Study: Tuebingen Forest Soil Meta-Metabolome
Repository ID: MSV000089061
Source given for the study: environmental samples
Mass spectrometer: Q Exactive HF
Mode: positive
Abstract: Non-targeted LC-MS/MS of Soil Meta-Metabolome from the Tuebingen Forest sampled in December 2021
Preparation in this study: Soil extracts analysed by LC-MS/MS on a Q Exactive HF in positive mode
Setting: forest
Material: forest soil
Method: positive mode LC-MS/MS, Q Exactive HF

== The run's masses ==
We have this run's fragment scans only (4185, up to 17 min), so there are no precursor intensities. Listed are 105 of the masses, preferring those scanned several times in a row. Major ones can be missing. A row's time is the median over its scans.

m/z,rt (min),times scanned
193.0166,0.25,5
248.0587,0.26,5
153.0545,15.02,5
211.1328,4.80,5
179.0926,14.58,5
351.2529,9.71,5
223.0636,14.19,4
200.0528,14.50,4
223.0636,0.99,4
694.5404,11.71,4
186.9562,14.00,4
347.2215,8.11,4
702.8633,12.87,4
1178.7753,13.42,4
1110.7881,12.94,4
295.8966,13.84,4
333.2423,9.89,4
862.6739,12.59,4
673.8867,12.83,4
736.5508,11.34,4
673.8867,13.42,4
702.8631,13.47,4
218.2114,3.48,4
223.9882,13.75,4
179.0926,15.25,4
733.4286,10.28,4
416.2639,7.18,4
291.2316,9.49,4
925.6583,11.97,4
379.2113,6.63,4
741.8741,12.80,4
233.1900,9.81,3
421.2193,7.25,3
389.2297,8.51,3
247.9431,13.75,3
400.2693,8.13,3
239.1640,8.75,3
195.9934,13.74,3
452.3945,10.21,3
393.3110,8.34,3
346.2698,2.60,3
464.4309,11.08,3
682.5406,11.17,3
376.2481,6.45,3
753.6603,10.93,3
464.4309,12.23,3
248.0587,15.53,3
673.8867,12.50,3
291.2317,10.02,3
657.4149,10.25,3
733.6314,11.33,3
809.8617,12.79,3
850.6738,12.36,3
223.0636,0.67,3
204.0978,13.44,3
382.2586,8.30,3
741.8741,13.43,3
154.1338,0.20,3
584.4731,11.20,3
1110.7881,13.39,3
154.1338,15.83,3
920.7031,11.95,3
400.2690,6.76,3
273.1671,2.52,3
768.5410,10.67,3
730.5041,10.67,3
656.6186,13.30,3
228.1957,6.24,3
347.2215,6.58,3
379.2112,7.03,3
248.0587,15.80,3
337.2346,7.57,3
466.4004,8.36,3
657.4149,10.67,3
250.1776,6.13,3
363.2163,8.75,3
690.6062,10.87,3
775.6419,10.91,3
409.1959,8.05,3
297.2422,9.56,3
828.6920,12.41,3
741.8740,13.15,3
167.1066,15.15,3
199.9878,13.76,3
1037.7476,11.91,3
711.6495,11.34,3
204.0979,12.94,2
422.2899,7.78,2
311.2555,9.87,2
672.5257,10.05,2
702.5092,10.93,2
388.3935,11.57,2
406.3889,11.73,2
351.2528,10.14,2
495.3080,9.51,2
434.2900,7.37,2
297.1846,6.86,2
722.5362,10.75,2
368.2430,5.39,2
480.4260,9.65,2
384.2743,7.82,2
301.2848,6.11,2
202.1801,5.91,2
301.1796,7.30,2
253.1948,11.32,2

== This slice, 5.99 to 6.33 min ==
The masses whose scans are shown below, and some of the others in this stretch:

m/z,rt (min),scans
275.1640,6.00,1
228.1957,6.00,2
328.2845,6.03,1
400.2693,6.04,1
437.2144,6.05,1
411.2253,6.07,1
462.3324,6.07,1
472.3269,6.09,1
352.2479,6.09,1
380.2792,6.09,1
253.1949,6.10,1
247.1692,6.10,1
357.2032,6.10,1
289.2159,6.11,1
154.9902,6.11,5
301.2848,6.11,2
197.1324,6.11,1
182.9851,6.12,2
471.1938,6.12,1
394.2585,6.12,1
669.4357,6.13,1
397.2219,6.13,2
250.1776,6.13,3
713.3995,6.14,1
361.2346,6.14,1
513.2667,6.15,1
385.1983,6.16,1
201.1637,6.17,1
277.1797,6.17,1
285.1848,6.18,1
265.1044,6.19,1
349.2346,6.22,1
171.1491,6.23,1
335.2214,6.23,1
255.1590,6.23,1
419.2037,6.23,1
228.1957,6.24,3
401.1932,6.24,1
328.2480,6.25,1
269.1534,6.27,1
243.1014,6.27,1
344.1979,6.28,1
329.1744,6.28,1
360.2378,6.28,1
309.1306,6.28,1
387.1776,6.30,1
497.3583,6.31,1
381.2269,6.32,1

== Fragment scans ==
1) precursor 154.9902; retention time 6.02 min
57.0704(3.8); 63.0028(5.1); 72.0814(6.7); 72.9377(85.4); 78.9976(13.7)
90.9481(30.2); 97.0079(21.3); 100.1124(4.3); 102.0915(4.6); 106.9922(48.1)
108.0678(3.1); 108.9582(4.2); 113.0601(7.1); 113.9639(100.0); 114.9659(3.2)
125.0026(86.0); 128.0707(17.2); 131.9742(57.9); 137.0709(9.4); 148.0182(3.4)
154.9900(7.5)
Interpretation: Reads as iron adduct ion (FeC4H7N2O+).

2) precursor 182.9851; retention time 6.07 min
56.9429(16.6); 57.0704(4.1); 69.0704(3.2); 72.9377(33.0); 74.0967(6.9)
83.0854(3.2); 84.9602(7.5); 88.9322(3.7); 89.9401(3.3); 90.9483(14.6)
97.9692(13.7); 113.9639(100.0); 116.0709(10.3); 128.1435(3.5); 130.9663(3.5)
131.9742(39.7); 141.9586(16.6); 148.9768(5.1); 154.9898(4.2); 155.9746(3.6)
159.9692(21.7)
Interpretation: Likely inorganic or metal-containing ion.

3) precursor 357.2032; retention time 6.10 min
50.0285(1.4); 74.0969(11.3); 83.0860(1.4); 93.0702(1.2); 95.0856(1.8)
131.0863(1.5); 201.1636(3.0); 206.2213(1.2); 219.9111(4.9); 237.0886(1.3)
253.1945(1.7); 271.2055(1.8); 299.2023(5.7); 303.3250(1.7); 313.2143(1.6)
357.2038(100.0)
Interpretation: Composition C20H30NaO4+; not identified further. This scan alone may not settle the call.

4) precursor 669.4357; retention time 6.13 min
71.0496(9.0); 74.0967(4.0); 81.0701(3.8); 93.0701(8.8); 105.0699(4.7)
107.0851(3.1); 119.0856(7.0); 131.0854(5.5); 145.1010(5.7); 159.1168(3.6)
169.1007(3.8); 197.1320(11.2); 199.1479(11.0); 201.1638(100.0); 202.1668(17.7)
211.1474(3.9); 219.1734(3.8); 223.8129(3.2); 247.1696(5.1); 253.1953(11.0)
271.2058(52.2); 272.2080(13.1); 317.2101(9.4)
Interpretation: Best ion formula, uncertain: C40H61O8+.
Peak assignments:
- m/z 71.0496 C4H7O+
- m/z 93.0701 C7H9+
- m/z 105.0699 C8H9+
- m/z 119.0856 C9H11+
- m/z 131.0854 C10H11+
- m/z 145.1010 C11H13+
- m/z 197.1320 C15H17+
- m/z 199.1479 C15H19+
- m/z 201.1638 C15H21+
- m/z 247.1696 C16H23O2+
- m/z 253.1953 C19H25+
- m/z 271.2058 C19H27O+

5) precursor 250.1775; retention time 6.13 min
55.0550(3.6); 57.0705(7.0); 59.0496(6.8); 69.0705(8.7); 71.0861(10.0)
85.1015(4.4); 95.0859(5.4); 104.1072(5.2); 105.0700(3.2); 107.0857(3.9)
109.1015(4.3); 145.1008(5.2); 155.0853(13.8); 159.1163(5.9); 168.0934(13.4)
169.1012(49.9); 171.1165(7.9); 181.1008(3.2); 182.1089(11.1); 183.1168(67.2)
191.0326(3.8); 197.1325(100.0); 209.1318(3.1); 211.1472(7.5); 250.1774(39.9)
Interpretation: Composition C13H25NNaO2+; not identified further. Another ion of the same compound would help confirm this. Some main peaks are unassigned, so the spectrum may be mixed.

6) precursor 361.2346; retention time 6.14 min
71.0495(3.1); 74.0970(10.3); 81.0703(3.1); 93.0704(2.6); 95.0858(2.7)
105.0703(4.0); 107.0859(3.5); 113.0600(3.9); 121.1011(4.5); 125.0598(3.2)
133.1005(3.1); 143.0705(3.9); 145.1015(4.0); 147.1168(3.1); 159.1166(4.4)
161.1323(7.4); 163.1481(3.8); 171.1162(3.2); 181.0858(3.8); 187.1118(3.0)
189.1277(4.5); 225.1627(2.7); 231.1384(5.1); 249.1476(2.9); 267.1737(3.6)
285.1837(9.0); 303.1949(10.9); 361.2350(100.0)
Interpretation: C20H34NaO4+; most likely C20H34O4 as [M+Na]+. No structure assigned.
Peak assignments:
- m/z 71.0495 C4H7O+
- m/z 81.0703 C6H9+
- m/z 93.0704 C7H9+
- m/z 95.0858 C7H11+
- m/z 105.0703 C8H9+
- m/z 107.0859 C8H11+
- m/z 113.0600 C6H9O2+
- m/z 125.0598 C7H9O2+
- m/z 143.0705 C7H11O3+
- m/z 145.1015 C11H13+
- m/z 147.1168 C11H15+
- m/z 159.1166 C12H15+
- m/z 161.1323 C12H17+
- m/z 163.1481 C12H19+
- m/z 171.1162 C13H15+
- m/z 181.0858 C10H13O3+
- m/z 187.1118 C13H15O+
- m/z 189.1277 C13H17O+
- m/z 285.1837 C17H26NaO2+ (C3H8O2 lost)
- m/z 361.2350 C20H34NaO4+ (precursor)

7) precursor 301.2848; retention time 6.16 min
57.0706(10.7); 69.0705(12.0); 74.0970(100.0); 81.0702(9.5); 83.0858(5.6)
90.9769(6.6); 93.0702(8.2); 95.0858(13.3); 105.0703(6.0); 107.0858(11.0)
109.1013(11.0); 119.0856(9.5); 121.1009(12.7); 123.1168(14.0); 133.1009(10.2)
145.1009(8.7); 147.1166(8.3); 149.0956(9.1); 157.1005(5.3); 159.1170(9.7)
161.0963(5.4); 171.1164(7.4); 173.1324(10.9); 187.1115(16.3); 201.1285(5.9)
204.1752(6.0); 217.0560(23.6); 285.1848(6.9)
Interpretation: Best ion formula, uncertain: C17H37N2O2+. This scan alone may not settle the call.
Peak assignments:
- m/z 57.0706 C4H9+
- m/z 69.0705 C5H9+
- m/z 74.0970 C4H12N+
- m/z 81.0702 C6H9+
- m/z 83.0858 C6H11+
- m/z 93.0702 C7H9+
- m/z 95.0858 C7H11+
- m/z 105.0703 C8H9+
- m/z 107.0858 C8H11+
- m/z 109.1013 C8H13+
- m/z 119.0856 C9H11+
- m/z 123.1168 C9H15+
- m/z 145.1009 C11H13+
- m/z 147.1166 C11H15+
- m/z 149.0956 C10H13O+
- m/z 159.1170 C12H15+

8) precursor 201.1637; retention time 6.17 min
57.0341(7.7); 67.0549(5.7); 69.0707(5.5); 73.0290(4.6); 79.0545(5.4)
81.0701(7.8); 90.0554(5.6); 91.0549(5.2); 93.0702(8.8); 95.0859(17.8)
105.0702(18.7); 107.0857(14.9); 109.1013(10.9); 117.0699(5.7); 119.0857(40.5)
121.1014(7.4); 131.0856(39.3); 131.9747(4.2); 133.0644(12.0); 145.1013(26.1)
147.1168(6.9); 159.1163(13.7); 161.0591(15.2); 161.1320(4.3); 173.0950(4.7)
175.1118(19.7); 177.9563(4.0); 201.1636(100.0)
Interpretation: Composition C15H21+; not identified further.
Peak assignments:
- m/z 67.0549 C5H7+
- m/z 69.0707 C5H9+
- m/z 79.0545 C6H7+
- m/z 81.0701 C6H9+
- m/z 91.0549 C7H7+
- m/z 93.0702 C7H9+
- m/z 95.0859 C7H11+
- m/z 105.0702 C8H9+ (C7H12 lost)
- m/z 107.0857 C8H11+ (C7H10 lost)
- m/z 109.1013 C8H13+ (C7H8 lost)
- m/z 117.0699 C9H9+ (C6H12 lost)
- m/z 119.0857 C9H11+ (C6H10 lost)
- m/z 131.0856 C10H11+ (C5H10 lost)
- m/z 145.1013 C11H13+ (C4H8 lost)
- m/z 147.1168 C11H15+ (C4H6 lost)
- m/z 159.1163 C12H15+ (C3H6 lost)
- m/z 161.1320 C12H17+ (C3H4 lost)
- m/z 201.1636 C15H21+ (precursor)

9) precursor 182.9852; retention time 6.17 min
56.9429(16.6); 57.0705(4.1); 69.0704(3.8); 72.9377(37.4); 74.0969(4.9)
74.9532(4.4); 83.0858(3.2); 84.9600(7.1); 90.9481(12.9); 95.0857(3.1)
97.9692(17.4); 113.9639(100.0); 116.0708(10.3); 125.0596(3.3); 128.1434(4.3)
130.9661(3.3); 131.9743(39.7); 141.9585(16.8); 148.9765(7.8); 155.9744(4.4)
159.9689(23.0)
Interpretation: Likely inorganic or metal-containing ion.

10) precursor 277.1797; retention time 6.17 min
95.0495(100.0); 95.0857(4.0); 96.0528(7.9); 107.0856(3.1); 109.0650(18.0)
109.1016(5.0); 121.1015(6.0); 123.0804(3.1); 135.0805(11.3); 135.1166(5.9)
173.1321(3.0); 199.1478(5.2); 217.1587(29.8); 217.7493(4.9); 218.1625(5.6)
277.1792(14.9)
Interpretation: Composition C17H25O3+; not identified further. Likely class: Prenol lipids.
Peak assignments:
- m/z 95.0495 C6H7O+
- m/z 109.0650 C7H9O+
- m/z 109.1016 C8H13+
- m/z 135.0805 C9H11O+
- m/z 135.1166 C10H15+
- m/z 199.1478 C15H19+ (C2H6O3 lost)
- m/z 217.1587 C15H21O+ (C2H4O2 lost)
- m/z 277.1792 C17H25O3+ (precursor)

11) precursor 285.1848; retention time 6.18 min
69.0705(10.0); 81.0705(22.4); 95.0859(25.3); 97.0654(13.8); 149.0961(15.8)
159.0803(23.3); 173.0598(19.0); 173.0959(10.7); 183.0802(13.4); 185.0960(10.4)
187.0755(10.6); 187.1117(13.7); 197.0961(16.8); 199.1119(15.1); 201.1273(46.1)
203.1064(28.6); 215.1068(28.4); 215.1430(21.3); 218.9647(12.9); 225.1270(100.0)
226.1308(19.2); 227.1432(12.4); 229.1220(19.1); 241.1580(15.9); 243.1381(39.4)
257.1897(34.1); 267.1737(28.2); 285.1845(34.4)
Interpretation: Composition C19H25O2+; not identified further.
Peak assignments:
- m/z 69.0705 C5H9+
- m/z 81.0705 C6H9+
- m/z 95.0859 C7H11+
- m/z 97.0654 C6H9O+
- m/z 149.0961 C10H13O+
- m/z 159.0803 C11H11O+
- m/z 173.0598 C11H9O2+
- m/z 173.0959 C12H13O+
- m/z 183.0802 C13H11O+
- m/z 185.0960 C13H13O+
- m/z 187.0755 C12H11O2+ (C7H14 lost)
- m/z 187.1117 C13H15O+ (C6H10O lost)
- m/z 197.0961 C14H13O+ (C5H12O lost)
- m/z 199.1119 C14H15O+ (C5H10O lost)
- m/z 201.1273 C14H17O+ (C5H8O lost)
- m/z 203.1064 C13H15O2+ (C6H10 lost)
- m/z 215.1068 C14H15O2+ (C5H10 lost)
- m/z 215.1430 C15H19O+ (C4H6O lost)
- m/z 225.1270 C16H17O+ (C3H8O lost)
- m/z 227.1432 C16H19O+ (C3H6O lost)
- m/z 229.1220 C15H17O2+ (C4H8 lost)
- m/z 241.1580 C17H21O+ (C2H4O lost)
- m/z 243.1381 C16H19O2+ (C3H6 lost)
- m/z 257.1897 C18H25O+ (CO lost)
- m/z 267.1737 C19H23O+ (H2O lost)
- m/z 285.1845 C19H25O2+ (precursor)

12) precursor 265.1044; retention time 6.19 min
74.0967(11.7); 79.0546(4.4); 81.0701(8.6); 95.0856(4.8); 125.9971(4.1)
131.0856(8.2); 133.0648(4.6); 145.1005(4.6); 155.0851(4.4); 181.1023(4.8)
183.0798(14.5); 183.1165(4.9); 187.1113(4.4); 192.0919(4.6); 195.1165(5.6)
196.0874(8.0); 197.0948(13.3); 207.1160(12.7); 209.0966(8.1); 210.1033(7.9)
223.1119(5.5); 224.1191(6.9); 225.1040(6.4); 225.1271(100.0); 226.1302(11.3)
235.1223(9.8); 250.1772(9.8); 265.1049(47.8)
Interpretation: Best ion formula, uncertain: C12H18NaO5+. Another ion of the same compound would help confirm this. Some main peaks are unassigned, so the spectrum may be mixed.

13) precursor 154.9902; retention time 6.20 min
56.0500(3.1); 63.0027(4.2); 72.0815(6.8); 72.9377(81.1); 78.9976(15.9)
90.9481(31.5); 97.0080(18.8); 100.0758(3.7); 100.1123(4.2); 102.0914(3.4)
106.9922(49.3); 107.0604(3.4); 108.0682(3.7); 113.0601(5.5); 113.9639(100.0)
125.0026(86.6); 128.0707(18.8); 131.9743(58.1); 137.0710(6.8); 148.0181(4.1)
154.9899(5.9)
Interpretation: Reads as iron adduct ion (FeC4H7N2O+).

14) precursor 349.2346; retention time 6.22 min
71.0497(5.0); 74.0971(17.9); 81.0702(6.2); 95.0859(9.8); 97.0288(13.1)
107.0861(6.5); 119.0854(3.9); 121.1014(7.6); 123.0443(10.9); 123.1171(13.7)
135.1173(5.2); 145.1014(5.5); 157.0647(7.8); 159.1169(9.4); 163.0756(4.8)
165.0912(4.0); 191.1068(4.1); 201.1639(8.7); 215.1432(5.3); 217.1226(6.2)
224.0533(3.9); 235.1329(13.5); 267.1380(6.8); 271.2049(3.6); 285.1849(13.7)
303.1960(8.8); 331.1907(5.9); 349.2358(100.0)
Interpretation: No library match. No confident formula. Low-mass fragments fit 145.1014 C11H13+, 135.1173 C10H15+, 123.1171 C9H15+, 123.0443 C7H7O2+, 119.0854 C9H11+, 97.0288 C5H5O2+, 95.0859 C7H11+, 81.0702 C6H9+.

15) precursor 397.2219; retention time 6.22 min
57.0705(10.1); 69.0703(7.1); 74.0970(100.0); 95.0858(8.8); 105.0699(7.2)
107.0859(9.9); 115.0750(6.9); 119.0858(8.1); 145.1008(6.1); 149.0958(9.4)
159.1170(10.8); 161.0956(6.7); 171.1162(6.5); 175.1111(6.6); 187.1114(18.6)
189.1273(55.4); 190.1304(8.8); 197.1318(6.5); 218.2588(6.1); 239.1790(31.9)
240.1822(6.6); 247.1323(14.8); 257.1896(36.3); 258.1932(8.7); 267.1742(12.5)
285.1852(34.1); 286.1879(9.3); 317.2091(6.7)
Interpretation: Composition C21H33O7+; not identified further. Another ion of the same compound would help confirm this.
Peak assignments:
- m/z 57.0705 C4H9+
- m/z 69.0703 C5H9+
- m/z 95.0858 C7H11+
- m/z 105.0699 C8H9+
- m/z 107.0859 C8H11+
- m/z 115.0750 C6H11O2+
- m/z 119.0858 C9H11+
- m/z 145.1008 C11H13+
- m/z 149.0958 C10H13O+
- m/z 159.1170 C12H15+
- m/z 161.0956 C11H13O+
- m/z 171.1162 C13H15+
- m/z 175.1111 C12H15O+
- m/z 187.1114 C13H15O+
- m/z 189.1273 C13H17O+
- m/z 197.1318 C15H17+
- m/z 239.1790 C18H23+
- m/z 247.1323 C15H19O3+
- m/z 257.1896 C18H25O+
- m/z 267.1742 C19H23O+
- m/z 285.1852 C19H25O2+

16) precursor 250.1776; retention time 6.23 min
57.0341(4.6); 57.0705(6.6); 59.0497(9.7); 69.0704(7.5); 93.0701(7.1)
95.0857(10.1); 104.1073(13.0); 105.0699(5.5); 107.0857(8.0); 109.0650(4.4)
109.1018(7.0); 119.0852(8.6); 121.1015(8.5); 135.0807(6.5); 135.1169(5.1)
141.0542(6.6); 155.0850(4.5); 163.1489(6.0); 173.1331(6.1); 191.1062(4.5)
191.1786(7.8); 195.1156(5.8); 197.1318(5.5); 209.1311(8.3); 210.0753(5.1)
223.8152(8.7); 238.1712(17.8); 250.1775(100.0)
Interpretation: Composition C13H25NNaO2+; not identified further. Another ion of the same compound would help confirm this.
Peak assignments:
- m/z 57.0341 C3H5O+
- m/z 57.0705 C4H9+
- m/z 59.0497 C3H7O+
- m/z 69.0704 C5H9+
- m/z 93.0701 C7H9+
- m/z 95.0857 C7H11+
- m/z 104.1073 C5H14NO+
- m/z 105.0699 C8H9+
- m/z 107.0857 C8H11+
- m/z 109.0650 C7H9O+
- m/z 109.1018 C8H13+
- m/z 119.0852 C9H11+
- m/z 135.0807 C9H11O+
- m/z 135.1169 C10H15+
- m/z 163.1489 C12H19+
- m/z 173.1331 C13H17+
- m/z 250.1775 C13H25NNaO2+ (precursor)

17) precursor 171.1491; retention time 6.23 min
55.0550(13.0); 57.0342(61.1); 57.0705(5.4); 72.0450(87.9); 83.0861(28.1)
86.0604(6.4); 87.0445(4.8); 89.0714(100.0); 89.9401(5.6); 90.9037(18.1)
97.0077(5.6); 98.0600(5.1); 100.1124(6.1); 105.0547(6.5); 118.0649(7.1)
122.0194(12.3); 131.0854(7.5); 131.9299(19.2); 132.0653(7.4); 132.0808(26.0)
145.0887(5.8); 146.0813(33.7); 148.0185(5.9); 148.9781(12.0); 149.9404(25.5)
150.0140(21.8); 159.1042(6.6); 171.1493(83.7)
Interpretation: C9H19N2O+; most likely C9H18N2O as [M+H]+. No structure assigned.
Peak assignments:
- m/z 55.0550 C4H7+
- m/z 57.0342 C3H5O+
- m/z 57.0705 C4H9+
- m/z 72.0450 C3H6NO+ (C6H13N lost)
- m/z 83.0861 C6H11+ (C3H8N2O lost)
- m/z 86.0604 C4H8NO+ (C5H11N lost)
- m/z 89.0714 C3H9N2O+ (C6H10 lost)
- m/z 98.0600 C5H8NO+ (C4H11N lost)
- m/z 100.1124 C6H14N+ (C3H5NO lost)
- m/z 171.1493 C9H19N2O+ (precursor)

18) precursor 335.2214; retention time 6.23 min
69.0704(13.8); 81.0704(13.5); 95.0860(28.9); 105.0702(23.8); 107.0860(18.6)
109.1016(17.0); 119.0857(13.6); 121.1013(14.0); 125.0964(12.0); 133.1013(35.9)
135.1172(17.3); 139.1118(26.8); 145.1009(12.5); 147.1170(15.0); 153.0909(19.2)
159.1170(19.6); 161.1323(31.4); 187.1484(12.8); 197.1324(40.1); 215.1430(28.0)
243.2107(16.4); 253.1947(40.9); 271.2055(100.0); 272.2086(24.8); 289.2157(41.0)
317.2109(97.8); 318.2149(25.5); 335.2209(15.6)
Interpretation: C20H31O4+; most likely C20H30O4 as [M+H]+. No structure assigned.
Peak assignments:
- m/z 69.0704 C5H9+
- m/z 81.0704 C6H9+
- m/z 95.0860 C7H11+
- m/z 105.0702 C8H9+
- m/z 107.0860 C8H11+
- m/z 109.1016 C8H13+
- m/z 119.0857 C9H11+
- m/z 125.0964 C8H13O+
- m/z 135.1172 C10H15+
- m/z 139.1118 C9H15O+
- m/z 145.1009 C11H13+
- m/z 147.1170 C11H15+
- m/z 153.0909 C9H13O2+
- m/z 159.1170 C12H15+
- m/z 161.1323 C12H17+
- m/z 187.1484 C14H19+
- m/z 215.1430 C15H19O+
- m/z 243.2107 C18H27+ (C2H4O4 lost)
- m/z 253.1947 C19H25+
- m/z 271.2055 C19H27O+ (CH2O2 + H2O lost)
- m/z 289.2157 C19H29O2+ (CH2O2 lost)
- m/z 317.2109 C20H29O3+ (H2O lost)
- m/z 335.2209 C20H31O4+ (precursor)
Chance of each structure for C20H30O4 [M+H]+:
- Agathic acid, C=C1CCC2C(C)(C(=O)O)CCCC2(C)C1CCC(C)=CC(=O)O 16%
- C=CC1(C)CC(O)C2(CCC3C(C)(C(=O)O)CCCC3(C)C2=O)C1 11%
- CC1(C(=O)O)CCCC2(C)C3CCC4CC3(CCC12)CC4C(=O)O 7%
- none of these 66%

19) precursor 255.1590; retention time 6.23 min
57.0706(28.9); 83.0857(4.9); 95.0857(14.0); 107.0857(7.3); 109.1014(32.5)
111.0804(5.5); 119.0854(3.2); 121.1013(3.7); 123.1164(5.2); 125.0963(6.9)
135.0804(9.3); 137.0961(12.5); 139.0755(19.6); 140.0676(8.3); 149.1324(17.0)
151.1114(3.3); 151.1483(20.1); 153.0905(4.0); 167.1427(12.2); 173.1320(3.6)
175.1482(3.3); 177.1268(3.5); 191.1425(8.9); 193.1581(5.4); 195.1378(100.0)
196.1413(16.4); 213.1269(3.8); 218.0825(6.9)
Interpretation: C14H23O4+; most likely C14H22O4 as [M+H]+. No structure assigned.
Peak assignments:
- m/z 57.0706 C4H9+
- m/z 83.0857 C6H11+
- m/z 95.0857 C7H11+
- m/z 107.0857 C8H11+
- m/z 109.1014 C8H13+
- m/z 111.0804 C7H11O+
- m/z 123.1164 C9H15+
- m/z 125.0963 C8H13O+
- m/z 135.0804 C9H11O+
- m/z 137.0961 C9H13O+
- m/z 139.0755 C8H11O2+
- m/z 149.1324 C11H17+
- m/z 151.1483 C11H19+
- m/z 153.0905 C9H13O2+
- m/z 167.1427 C11H19O+ (C3H4O3 lost)
- m/z 191.1425 C13H19O+ (CH2O2 + H2O lost)
- m/z 193.1581 C13H21O+ (CH2O3 lost)
- m/z 195.1378 C12H19O2+ (C2H4O2 lost)

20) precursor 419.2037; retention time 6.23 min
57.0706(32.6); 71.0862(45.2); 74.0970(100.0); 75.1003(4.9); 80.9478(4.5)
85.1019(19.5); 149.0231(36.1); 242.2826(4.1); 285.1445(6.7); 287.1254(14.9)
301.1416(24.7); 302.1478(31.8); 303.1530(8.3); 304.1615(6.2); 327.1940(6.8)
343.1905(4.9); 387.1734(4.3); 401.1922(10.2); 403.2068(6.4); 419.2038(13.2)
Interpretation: Best ion formula, uncertain: C21H32NaO7+. Another ion of the same compound would help confirm this.
Peak assignments:
- m/z 57.0706 C4H9+
- m/z 71.0862 C5H11+
- m/z 85.1019 C6H13+
- m/z 149.0231 C8H5O3+
- m/z 287.1254 C15H20NaO4+
- m/z 301.1416 C16H22NaO4+
- m/z 327.1940 C19H28NaO3+ (C2H4O4 lost)
- m/z 343.1905 C21H27O4+
- m/z 419.2038 C21H32NaO7+ (precursor)

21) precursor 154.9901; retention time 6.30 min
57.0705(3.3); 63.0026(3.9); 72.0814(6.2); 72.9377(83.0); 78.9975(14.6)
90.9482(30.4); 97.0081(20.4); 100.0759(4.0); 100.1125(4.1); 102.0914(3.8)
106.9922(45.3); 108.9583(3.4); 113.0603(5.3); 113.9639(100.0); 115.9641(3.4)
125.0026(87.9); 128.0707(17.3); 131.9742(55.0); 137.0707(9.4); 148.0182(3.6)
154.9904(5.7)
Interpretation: Reads as iron adduct ion (FeC4H7N2O+).

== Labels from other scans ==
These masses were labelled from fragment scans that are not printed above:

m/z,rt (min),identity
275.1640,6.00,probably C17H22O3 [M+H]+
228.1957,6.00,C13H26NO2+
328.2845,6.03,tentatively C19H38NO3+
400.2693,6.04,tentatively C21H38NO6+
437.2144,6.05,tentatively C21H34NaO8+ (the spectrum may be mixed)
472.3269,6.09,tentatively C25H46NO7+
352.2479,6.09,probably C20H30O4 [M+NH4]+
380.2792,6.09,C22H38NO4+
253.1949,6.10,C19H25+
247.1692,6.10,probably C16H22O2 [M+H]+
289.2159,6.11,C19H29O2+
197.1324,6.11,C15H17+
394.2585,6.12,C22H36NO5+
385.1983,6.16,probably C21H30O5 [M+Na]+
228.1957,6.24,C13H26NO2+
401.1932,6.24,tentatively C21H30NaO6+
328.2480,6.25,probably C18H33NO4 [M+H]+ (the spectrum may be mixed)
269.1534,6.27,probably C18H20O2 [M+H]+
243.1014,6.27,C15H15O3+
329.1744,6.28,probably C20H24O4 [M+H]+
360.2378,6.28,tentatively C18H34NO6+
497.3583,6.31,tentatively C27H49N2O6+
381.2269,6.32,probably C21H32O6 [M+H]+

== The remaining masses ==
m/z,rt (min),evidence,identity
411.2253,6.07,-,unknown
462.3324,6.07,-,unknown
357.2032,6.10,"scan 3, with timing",probably [M+Na]+ of the molecule that gives 352.2479 (C20H30O4)
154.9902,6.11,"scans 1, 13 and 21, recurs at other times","probably an iron adduct ion (perhaps background, or a peak's tail)"
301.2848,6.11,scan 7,tentatively C17H37N2O2+
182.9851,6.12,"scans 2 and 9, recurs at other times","probably an inorganic or metal-containing ion (perhaps background, or a peak's tail)"
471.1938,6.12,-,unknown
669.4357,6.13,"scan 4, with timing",probably [2M+H]+ of the molecule that gives 352.2479 (C20H30O4)
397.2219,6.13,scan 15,probably C21H33O7+
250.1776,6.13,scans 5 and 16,probably C13H25NNaO2+ (the spectrum may be mixed)
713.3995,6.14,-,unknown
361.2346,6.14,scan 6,probably C20H34O4 [M+Na]+
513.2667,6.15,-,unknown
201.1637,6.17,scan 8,C15H21+
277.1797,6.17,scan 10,C17H25O3+
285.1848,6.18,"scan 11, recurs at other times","C19H25O2+ (perhaps background, or a peak's tail)"
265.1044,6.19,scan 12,tentatively C12H18NaO5+ (the spectrum may be mixed)
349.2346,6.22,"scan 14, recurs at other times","unknown (perhaps background, or a peak's tail)"
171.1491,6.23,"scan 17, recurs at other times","probably C9H18N2O [M+H]+ (perhaps background, or a peak's tail)"
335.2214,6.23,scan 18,probably C20H30O4 [M+H]+
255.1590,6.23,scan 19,probably C14H22O4 [M+H]+
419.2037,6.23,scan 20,tentatively C21H32NaO7+
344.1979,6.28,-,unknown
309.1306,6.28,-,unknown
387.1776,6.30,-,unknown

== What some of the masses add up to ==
- At 6.09 min, 3 masses probably come from one molecule, C20H30O4: 352.2479 [M+NH4]+, 357.2032 [M+Na]+ and 669.4357 [2M+H]+.